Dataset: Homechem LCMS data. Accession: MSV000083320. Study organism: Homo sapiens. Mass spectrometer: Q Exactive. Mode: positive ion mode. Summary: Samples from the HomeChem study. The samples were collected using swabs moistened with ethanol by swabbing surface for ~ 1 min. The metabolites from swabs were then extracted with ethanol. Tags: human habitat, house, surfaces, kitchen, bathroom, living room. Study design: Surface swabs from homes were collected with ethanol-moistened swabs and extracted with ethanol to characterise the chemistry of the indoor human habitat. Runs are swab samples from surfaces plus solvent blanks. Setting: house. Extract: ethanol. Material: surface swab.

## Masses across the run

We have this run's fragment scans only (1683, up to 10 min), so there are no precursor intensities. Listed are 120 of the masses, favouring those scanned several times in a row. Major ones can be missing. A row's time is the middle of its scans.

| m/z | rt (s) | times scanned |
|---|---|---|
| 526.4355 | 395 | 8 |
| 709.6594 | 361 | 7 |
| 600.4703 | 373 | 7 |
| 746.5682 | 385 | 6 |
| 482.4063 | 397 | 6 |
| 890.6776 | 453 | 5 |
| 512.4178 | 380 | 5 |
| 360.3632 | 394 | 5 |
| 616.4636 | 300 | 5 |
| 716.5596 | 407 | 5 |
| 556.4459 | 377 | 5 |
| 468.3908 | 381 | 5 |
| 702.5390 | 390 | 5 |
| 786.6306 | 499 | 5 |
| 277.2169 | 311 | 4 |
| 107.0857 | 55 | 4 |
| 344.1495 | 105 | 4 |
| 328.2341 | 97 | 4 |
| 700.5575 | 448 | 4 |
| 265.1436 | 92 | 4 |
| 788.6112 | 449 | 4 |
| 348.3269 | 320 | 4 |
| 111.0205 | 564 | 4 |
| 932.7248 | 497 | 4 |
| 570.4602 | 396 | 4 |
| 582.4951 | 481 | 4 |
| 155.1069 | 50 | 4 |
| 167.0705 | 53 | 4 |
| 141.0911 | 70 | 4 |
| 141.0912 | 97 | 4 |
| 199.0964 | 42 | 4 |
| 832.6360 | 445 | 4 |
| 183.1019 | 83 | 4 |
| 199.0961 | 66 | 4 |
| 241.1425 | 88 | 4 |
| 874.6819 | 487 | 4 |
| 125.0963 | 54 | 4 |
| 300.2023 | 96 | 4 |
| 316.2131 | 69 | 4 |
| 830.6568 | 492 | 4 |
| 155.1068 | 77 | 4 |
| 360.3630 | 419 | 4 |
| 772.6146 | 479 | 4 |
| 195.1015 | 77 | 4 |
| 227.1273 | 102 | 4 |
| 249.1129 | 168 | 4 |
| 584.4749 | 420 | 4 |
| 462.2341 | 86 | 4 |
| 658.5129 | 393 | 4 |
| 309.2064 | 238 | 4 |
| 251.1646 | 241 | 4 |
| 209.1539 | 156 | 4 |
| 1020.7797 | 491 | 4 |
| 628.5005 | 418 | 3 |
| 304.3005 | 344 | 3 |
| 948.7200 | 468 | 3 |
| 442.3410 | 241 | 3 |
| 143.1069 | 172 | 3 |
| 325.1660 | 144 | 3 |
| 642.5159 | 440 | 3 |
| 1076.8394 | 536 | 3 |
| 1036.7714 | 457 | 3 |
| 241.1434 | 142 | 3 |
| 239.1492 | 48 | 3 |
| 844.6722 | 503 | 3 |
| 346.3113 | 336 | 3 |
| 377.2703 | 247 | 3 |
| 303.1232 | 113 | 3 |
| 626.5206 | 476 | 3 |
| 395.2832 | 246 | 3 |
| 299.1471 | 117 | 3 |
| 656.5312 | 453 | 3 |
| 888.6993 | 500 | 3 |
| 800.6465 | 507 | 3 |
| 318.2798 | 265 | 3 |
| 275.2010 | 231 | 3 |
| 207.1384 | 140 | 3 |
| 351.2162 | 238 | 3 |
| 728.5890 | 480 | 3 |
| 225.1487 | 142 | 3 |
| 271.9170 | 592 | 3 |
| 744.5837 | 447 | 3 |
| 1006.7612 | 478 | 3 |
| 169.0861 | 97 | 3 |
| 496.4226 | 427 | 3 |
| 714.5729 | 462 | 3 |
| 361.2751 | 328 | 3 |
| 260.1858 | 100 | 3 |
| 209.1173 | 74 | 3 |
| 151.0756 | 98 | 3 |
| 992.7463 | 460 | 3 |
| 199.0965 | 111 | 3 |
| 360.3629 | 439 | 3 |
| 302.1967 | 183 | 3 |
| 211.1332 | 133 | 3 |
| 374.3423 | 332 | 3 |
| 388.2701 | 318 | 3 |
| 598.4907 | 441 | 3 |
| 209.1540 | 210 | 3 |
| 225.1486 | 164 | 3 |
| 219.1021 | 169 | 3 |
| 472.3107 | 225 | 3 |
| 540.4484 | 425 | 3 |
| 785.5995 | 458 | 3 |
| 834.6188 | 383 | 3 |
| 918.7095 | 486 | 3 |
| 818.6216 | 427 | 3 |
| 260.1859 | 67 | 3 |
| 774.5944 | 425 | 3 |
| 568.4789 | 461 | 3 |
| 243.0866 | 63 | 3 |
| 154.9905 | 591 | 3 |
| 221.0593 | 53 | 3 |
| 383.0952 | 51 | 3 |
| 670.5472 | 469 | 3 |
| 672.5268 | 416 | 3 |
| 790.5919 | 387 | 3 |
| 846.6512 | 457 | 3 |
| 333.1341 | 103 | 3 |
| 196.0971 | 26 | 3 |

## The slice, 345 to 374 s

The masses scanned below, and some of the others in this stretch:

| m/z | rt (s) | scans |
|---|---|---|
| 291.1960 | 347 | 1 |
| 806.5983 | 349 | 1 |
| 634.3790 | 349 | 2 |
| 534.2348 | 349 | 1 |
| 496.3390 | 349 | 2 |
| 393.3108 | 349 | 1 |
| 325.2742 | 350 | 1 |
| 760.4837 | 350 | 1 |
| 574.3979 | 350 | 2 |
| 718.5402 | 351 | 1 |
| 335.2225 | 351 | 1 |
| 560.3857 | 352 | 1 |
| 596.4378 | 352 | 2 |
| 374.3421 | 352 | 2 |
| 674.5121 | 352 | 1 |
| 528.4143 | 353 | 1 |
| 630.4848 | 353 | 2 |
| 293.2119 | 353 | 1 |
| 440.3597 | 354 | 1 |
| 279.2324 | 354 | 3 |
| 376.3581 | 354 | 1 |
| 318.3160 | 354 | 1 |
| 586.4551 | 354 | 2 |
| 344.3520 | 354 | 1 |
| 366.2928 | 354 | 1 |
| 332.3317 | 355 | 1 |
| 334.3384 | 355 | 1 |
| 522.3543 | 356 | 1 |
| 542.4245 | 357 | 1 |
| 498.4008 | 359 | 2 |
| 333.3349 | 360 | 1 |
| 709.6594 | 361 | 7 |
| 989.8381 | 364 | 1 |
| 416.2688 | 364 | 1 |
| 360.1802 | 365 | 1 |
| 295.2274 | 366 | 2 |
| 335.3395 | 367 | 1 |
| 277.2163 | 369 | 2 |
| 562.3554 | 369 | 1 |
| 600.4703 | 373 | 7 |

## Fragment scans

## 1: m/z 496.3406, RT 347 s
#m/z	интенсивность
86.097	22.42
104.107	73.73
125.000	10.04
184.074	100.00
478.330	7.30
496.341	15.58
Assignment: Lipid: LPC 16:0 (C24H50NO7P, [M+H]+). The spectrum gives chain length, not branching or attachment site.
Annotated peaks:
  496.341 C24H51NO7P+ precursor
  478.330 C24H49NO6P+ loss of H2O
  184.074 C5H15NO4P+
  125.000 C2H6O4P+
  104.107 C5H14NO+
  86.097 C5H12N+

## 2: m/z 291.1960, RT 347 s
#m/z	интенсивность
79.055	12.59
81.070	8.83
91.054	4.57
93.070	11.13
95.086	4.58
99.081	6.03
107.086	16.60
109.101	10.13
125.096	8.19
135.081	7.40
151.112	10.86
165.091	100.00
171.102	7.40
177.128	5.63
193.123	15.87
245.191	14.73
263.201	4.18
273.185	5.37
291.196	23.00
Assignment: The ion is C18H27O3+. Estimated probability 1.00.
Annotated peaks:
  291.196 C18H27O3+ precursor
  273.185 C18H25O2+ loss of H2O
  263.201 C17H27O2+ loss of CO
  245.191 C17H25O+ loss of CH2O2
  193.123 C12H17O2+ loss of C6H10O
  177.128 C12H17O+ loss of C6H10O2
  171.102 C9H15O3+ loss of C9H12
  165.091 C10H13O2+ loss of C8H14O
  151.112 C10H15O+ loss of C8H12O2
  135.081 C9H11O+ loss of C9H16O2
  125.096 C8H13O+ loss of C10H14O2
  109.101 C8H13+ loss of C10H14O3
  107.086 C8H11+ loss of C10H16O3
  99.081 C6H11O+ loss of C12H16O2
  95.086 C7H11+ loss of C11H16O3
  93.070 C7H9+ loss of C11H18O3
  91.054 C7H7+
  81.070 C6H9+
  79.055 C6H7+

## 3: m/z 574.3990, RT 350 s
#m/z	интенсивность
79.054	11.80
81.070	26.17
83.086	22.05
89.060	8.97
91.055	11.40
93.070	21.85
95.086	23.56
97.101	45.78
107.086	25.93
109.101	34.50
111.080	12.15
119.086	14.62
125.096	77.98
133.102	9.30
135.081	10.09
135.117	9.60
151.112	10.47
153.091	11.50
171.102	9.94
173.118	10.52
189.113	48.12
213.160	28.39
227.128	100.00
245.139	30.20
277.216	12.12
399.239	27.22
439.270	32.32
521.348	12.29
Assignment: By mass alone: 173.118 C9H17O3+, 171.102 C9H15O3+, 153.091 C9H13O2+, 151.112 C10H15O+, 135.117 C10H15+, 135.081 C9H11O+, 125.096 C8H13O+, 119.086 C9H11+, 111.080 C7H11O+, 109.101 C8H13+, 107.086 C8H11+, 97.101 C7H13+, 95.086 C7H11+, 93.070 C7H9+, 91.055 C7H7+, 89.060 C4H9O2+, 83.086 C6H11+, 81.070 C6H9+, 79.054 C6H7+.

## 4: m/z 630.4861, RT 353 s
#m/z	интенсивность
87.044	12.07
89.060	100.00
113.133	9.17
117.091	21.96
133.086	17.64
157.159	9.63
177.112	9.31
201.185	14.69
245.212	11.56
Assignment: By mass alone: 157.159 C10H21O+, 133.086 C6H13O3+, 117.091 C6H13O2+, 113.133 C8H17+, 89.060 C4H9O2+, 87.044 C4H7O2+.

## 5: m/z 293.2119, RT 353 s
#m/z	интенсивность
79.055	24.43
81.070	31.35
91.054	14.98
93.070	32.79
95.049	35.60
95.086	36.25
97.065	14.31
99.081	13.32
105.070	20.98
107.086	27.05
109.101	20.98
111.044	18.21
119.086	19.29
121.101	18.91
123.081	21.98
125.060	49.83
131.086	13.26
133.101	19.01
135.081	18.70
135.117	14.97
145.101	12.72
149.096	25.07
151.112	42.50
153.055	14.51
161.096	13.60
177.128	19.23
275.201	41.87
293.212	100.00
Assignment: The ion is C18H29O3+. Estimated probability 1.00. Class: Fatty Acyls.
Annotated peaks:
  293.212 C18H29O3+ precursor
  275.201 C18H27O2+ loss of H2O
  177.128 C12H17O+ loss of C6H12O2
  161.096 C11H13O+ loss of C7H16O2
  153.055 C8H9O3+ loss of C10H20
  151.112 C10H15O+ loss of C8H14O2
  149.096 C10H13O+ loss of C8H16O2
  145.101 C11H13+ loss of C7H16O3
  135.117 C10H15+ loss of C8H14O3
  135.081 C9H11O+ loss of C9H18O2
  133.101 C10H13+ loss of C8H16O3
  131.086 C10H11+ loss of C8H18O3
  125.060 C7H9O2+ loss of C11H20O
  123.081 C8H11O+ loss of C10H18O2
  121.101 C9H13+ loss of C9H16O3
  119.086 C9H11+ loss of C9H18O3
  111.044 C6H7O2+ loss of C12H22O
  109.101 C8H13+ loss of C10H16O3
  107.086 C8H11+ loss of C10H18O3
  105.070 C8H9+ loss of C10H20O3
  99.081 C6H11O+ loss of C12H18O2
  97.065 C6H9O+ loss of C12H20O2
  95.086 C7H11+ loss of C11H18O3
  95.049 C6H7O+ loss of C12H22O2
  93.070 C7H9+
  91.054 C7H7+
  81.070 C6H9+
  79.055 C6H7+

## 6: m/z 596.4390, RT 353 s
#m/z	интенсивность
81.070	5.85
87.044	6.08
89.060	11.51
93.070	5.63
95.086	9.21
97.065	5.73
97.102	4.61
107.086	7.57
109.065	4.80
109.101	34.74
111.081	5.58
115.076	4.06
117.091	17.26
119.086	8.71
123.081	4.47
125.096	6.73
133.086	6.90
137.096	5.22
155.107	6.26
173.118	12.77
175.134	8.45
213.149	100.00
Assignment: By mass alone: 173.118 C9H17O3+, 155.107 C9H15O2+, 137.096 C9H13O+, 133.086 C6H13O3+, 125.096 C8H13O+, 119.086 C9H11+, 117.091 C6H13O2+, 111.081 C7H11O+, 109.101 C8H13+, 107.086 C8H11+, 97.065 C6H9O+, 95.086 C7H11+, 93.070 C7H9+, 89.060 C4H9O2+, 87.044 C4H7O2+, 81.070 C6H9+.

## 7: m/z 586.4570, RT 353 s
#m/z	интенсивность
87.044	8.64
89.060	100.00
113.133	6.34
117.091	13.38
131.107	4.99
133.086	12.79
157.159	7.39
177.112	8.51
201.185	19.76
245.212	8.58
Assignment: By mass alone: 157.159 C10H21O+, 133.086 C6H13O3+, 117.091 C6H13O2+, 113.133 C8H17+, 89.060 C4H9O2+, 87.044 C4H7O2+.

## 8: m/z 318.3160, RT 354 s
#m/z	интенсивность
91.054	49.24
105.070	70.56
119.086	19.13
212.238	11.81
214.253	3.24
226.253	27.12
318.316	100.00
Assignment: The ion is C22H40N+. Estimated probability 1.00. Class: Benzene and substituted derivatives.
Annotated peaks:
  318.316 C22H40N+ precursor
  226.253 C15H32N+ loss of C7H8
  214.253 C14H32N+ loss of C8H8
  212.238 C14H30N+ loss of C8H10
  119.086 C9H11+ loss of C13H29N
  105.070 C8H9+
  91.054 C7H7+

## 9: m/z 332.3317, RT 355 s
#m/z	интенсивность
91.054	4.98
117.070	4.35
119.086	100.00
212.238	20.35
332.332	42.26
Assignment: The ion is C23H42N+. Estimated probability 1.00. Class: Benzene and substituted derivatives.
Annotated peaks:
  332.332 C23H42N+ precursor
  212.238 C14H30N+ loss of C9H12
  119.086 C9H11+
  117.070 C9H9+
  91.054 C7H7+

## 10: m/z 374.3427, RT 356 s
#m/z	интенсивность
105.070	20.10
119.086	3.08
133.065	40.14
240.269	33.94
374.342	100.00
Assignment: Likely formula C25H44NO ([M]+, ion C25H44NO+). Estimated probability 0.80.
Annotated peaks:
  374.342 C25H44NO+ precursor
  240.269 C16H34N+ loss of C9H10O
  133.065 C9H9O+
  119.086 C9H11+
  105.070 C8H9+
Candidates for C25H44NO [M]+, with the chance of each:
  CCCCCCCCCCCCCC[N+](C)(C)Cc1ccc(C(C)=O)cc1 (in silico) (0.20)
  not listed (0.80)

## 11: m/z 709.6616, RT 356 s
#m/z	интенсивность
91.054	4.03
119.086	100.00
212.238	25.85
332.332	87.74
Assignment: The ion is best explained as C47H85N2O2+.
Annotated peaks:
  332.332 C23H42N+
  212.238 C14H30N+
  119.086 C9H11+
  91.054 C7H7+

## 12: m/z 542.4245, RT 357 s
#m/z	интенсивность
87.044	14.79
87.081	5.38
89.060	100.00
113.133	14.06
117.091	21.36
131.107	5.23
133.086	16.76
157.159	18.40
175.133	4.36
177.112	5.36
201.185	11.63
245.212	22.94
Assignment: Tentatively CCCCCCCCOCCOCCOCCOCCOCCOCCOCCOCCOC(C)C or a related isomer (C27H56O9, [M+NH4]+). Estimated probability 0.50. Class: Organooxygen compounds.
Annotated peaks:
  245.212 C14H29O3+
  201.185 C12H25O2+
  177.112 C8H17O4+
  175.133 C9H19O3+
  157.159 C10H21O+
  133.086 C6H13O3+
  131.107 C7H15O2+
  117.091 C6H13O2+
  113.133 C8H17+
  89.060 C4H9O2+
  87.081 C5H11O+
  87.044 C4H7O2+
Candidates for C27H56O9 [M+NH4]+, with the chance of each:
  CCCCCCCCOCCOCCOCCOCCOCCOCCOCCOCCOC(C)C (0.26)
  not listed (0.74)

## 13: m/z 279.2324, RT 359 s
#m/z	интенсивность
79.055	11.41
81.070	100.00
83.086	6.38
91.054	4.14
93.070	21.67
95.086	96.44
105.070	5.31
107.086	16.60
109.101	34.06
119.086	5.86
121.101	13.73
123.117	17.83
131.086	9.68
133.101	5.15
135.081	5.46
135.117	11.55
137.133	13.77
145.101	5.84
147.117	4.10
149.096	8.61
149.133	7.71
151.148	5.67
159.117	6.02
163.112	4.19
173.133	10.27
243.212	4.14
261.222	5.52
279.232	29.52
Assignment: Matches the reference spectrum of FA 18:3: C18H30O2, ion [M+H]+. Belongs to fatty acid.
Annotated peaks:
  279.232 C18H31O2+ precursor
  261.222 C18H29O+ loss of H2O
  243.212 C18H27+ loss of 2 H2O
  163.112 C11H15O+ loss of C7H16O
  151.148 C11H19+ loss of C7H12O2
  149.133 C11H17+ loss of C7H14O2
  149.096 C10H13O+ loss of C8H18O
  147.117 C11H15+ loss of C7H16O2
  145.101 C11H13+
  137.133 C10H17+ loss of C8H14O2
  135.117 C10H15+ loss of C8H16O2
  133.101 C10H13+ loss of C8H18O2
  131.086 C10H11+
  123.117 C9H15+ loss of C9H16O2
  121.101 C9H13+ loss of C9H18O2
  119.086 C9H11+ loss of C9H20O2
  109.101 C8H13+ loss of C10H18O2
  107.086 C8H11+ loss of C10H20O2
  105.070 C8H9+ loss of C10H22O2
  95.086 C7H11+ loss of C11H20O2
  93.070 C7H9+ loss of C11H22O2
  91.054 C7H7+ loss of C11H24O2
  83.086 C6H11+ loss of C12H20O2
  81.070 C6H9+ loss of C12H22O2
  79.055 C6H7+

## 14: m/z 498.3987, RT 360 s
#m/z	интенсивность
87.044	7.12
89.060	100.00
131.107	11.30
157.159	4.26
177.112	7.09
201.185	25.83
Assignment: Tentatively CCCCCCCCOCCOCCOCCOCCOCCOCCOCCOC(C)C or a related isomer (C25H52O8, [M+NH4]+). Estimated probability 0.50. Class: Organooxygen compounds.
Annotated peaks:
  201.185 C12H25O2+
  177.112 C8H17O4+
  157.159 C10H21O+
  131.107 C7H15O2+
  89.060 C4H9O2+
  87.044 C4H7O2+
Candidates for C25H52O8 [M+NH4]+, with the chance of each:
  CCCCCCCCOCCOCCOCCOCCOCCOCCOCCOC(C)C (0.41)
  not listed (0.59)

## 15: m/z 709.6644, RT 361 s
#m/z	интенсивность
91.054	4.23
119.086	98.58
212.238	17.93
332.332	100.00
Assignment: By mass alone: 119.086 C9H11+. Formula candidates: C44H89N2O2S+ 0.40.

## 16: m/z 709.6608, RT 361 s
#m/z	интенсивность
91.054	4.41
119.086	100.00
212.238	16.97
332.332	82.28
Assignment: Formula candidates: C47H85N2O2+ 0.75. If C47H85N2O2+: fragment formulas: 332.332 C23H42N+, 212.238 C14H30N+, 119.086 C9H11+, 91.054 C7H7+.

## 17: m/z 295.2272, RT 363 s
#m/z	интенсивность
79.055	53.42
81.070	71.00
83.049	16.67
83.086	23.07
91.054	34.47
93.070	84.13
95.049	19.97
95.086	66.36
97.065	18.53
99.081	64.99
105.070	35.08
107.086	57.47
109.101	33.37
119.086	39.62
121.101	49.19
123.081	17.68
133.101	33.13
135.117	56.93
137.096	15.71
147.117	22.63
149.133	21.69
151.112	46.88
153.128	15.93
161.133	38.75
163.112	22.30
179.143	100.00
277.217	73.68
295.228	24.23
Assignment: Likely formula C18H30O3 ([M+H]+, ion C18H31O3+). Estimated probability 0.93.
Annotated peaks:
  295.228 C18H31O3+ precursor
  277.217 C18H29O2+ loss of H2O
  179.143 C12H19O+ loss of C6H12O2
  163.112 C11H15O+ loss of C7H16O2
  161.133 C12H17+ loss of C6H14O3
  153.128 C10H17O+ loss of C8H14O2
  151.112 C10H15O+ loss of C8H16O2
  149.133 C11H17+ loss of C7H14O3
  147.117 C11H15+ loss of C7H16O3
  137.096 C9H13O+ loss of C9H18O2
  135.117 C10H15+ loss of C8H16O3
  133.101 C10H13+ loss of C8H18O3
  123.081 C8H11O+ loss of C10H20O2
  121.101 C9H13+ loss of C9H18O3
  119.086 C9H11+ loss of C9H20O3
  109.101 C8H13+ loss of C10H18O3
  107.086 C8H11+ loss of C10H20O3
  105.070 C8H9+ loss of C10H22O3
  99.081 C6H11O+ loss of C12H20O2
  97.065 C6H9O+ loss of C12H22O2
  95.086 C7H11+
  95.049 C6H7O+
  93.070 C7H9+
  91.054 C7H7+
  83.086 C6H11+
  83.049 C5H7O+
  81.070 C6H9+
  79.055 C6H7+

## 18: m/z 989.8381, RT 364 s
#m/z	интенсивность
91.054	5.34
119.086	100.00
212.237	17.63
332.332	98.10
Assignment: By mass alone: 119.086 C9H11+, 91.054 C7H7+.

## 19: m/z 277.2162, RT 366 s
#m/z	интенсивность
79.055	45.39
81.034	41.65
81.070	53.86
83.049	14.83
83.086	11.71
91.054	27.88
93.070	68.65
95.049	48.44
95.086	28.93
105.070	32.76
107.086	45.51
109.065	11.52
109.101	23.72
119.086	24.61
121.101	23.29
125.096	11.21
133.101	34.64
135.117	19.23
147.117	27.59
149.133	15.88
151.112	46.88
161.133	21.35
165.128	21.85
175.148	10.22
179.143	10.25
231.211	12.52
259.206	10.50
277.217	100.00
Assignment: The ion is C18H29O2+. Estimated probability 1.00.
Annotated peaks:
  277.217 C18H29O2+ precursor
  259.206 C18H27O+ loss of H2O
  231.211 C17H27+ loss of CH2O2
  179.143 C12H19O+ loss of C6H10O
  175.148 C13H19+ loss of C5H10O2
  165.128 C11H17O+ loss of C7H12O
  161.133 C12H17+ loss of C6H12O2
  151.112 C10H15O+ loss of C8H14O
  149.133 C11H17+ loss of C7H12O2
  147.117 C11H15+ loss of C7H14O2
  135.117 C10H15+ loss of C8H14O2
  133.101 C10H13+ loss of C8H16O2
  125.096 C8H13O+ loss of C10H16O
  121.101 C9H13+ loss of C9H16O2
  119.086 C9H11+ loss of C9H18O2
  109.101 C8H13+ loss of C10H16O2
  109.065 C7H9O+ loss of C11H20O
  107.086 C8H11+ loss of C10H18O2
  105.070 C8H9+ loss of C10H20O2
  95.086 C7H11+ loss of C11H18O2
  95.049 C6H7O+ loss of C12H22O
  93.070 C7H9+ loss of C11H20O2
  91.054 C7H7+ loss of C11H22O2
  83.086 C6H11+ loss of C12H18O2
  83.049 C5H7O+ loss of C13H22O
  81.070 C6H9+ loss of C12H20O2
  81.034 C5H5O+ loss of C13H24O
  79.055 C6H7+ loss of C12H22O2

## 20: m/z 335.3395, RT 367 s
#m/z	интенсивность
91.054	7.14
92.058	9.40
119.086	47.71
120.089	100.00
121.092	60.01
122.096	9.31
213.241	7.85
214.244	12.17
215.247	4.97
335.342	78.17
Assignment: By mass alone: 119.086 C9H11+, 91.054 C7H7+.

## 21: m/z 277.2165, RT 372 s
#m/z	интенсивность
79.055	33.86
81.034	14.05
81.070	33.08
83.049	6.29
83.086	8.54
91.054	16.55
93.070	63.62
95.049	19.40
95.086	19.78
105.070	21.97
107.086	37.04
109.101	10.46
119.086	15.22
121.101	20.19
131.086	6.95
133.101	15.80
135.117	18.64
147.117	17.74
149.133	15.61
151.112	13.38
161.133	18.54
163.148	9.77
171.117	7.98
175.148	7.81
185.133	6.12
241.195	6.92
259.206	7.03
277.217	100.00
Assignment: The ion is C18H29O2+. Estimated probability 1.00.
Annotated peaks:
  277.217 C18H29O2+ precursor
  259.206 C18H27O+ loss of H2O
  241.195 C18H25+ loss of 2 H2O
  175.148 C13H19+ loss of C5H10O2
  163.148 C12H19+ loss of C6H10O2
  161.133 C12H17+ loss of C6H12O2
  151.112 C10H15O+ loss of C8H14O
  149.133 C11H17+ loss of C7H12O2
  147.117 C11H15+ loss of C7H14O2
  135.117 C10H15+ loss of C8H14O2
  133.101 C10H13+ loss of C8H16O2
  131.086 C10H11+ loss of C8H18O2
  121.101 C9H13+ loss of C9H16O2
  119.086 C9H11+ loss of C9H18O2
  109.101 C8H13+ loss of C10H16O2
  107.086 C8H11+ loss of C10H18O2
  105.070 C8H9+ loss of C10H20O2
  95.086 C7H11+ loss of C11H18O2
  95.049 C6H7O+ loss of C12H22O
  93.070 C7H9+ loss of C11H20O2
  91.054 C7H7+ loss of C11H22O2
  83.086 C6H11+ loss of C12H18O2
  83.049 C5H7O+ loss of C13H22O
  81.070 C6H9+ loss of C12H20O2
  81.034 C5H5O+ loss of C13H24O
  79.055 C6H7+ loss of C12H22O2

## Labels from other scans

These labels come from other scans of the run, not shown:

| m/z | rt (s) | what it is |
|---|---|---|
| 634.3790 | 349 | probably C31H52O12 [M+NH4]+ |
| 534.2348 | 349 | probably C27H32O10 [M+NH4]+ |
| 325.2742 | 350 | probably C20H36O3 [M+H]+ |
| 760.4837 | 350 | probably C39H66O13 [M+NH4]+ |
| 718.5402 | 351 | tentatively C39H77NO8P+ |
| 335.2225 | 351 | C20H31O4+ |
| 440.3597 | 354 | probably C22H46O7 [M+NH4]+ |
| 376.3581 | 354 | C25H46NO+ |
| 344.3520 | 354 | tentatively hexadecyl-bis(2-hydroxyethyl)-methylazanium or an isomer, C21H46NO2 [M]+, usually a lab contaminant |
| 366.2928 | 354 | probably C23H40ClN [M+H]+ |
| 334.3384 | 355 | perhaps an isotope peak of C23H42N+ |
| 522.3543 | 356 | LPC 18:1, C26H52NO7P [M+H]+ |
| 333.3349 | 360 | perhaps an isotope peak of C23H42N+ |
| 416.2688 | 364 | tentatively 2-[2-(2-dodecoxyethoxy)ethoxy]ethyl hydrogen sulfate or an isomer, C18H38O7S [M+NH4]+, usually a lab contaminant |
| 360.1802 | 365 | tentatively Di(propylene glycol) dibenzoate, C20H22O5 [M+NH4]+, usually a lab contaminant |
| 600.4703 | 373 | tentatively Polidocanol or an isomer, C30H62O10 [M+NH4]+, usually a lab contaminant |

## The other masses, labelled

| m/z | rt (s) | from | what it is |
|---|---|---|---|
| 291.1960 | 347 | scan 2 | C18H27O3+ |
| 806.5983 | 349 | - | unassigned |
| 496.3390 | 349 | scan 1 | LPC 16:0, C24H50NO7P [M+H]+ |
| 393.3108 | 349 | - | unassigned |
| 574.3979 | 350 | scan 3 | unassigned |
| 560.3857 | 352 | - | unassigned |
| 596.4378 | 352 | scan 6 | unassigned |
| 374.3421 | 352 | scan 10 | probably C25H44NO [M]+ |
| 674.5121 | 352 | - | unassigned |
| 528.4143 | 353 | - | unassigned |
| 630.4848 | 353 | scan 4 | unassigned |
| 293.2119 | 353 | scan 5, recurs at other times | C18H29O3+ (perhaps background, or a peak's tail) |
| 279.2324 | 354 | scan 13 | putatively FA 18:3, C18H30O2 [M+H]+ |
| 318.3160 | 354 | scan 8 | C22H40N+ |
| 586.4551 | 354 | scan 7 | unassigned |
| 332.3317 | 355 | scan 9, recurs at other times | C23H42N+ (perhaps background, or a peak's tail) |
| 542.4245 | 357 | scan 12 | tentatively CCCCCCCCOCCOCCOCCOCCOCCOCCOCCOCCOC(C)C or an isomer, C27H56O9 [M+NH4]+, usually a lab contaminant |
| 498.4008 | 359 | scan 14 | tentatively CCCCCCCCOCCOCCOCCOCCOCCOCCOCCOC(C)C or an isomer, C25H52O8 [M+NH4]+, usually a lab contaminant |
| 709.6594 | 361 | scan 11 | C47H85N2O2+ |
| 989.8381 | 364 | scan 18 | unassigned |
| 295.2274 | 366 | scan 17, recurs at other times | probably C18H30O3 [M+H]+ (perhaps background, or a peak's tail) |
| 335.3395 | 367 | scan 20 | unassigned |
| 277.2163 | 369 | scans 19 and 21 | C18H29O2+ |
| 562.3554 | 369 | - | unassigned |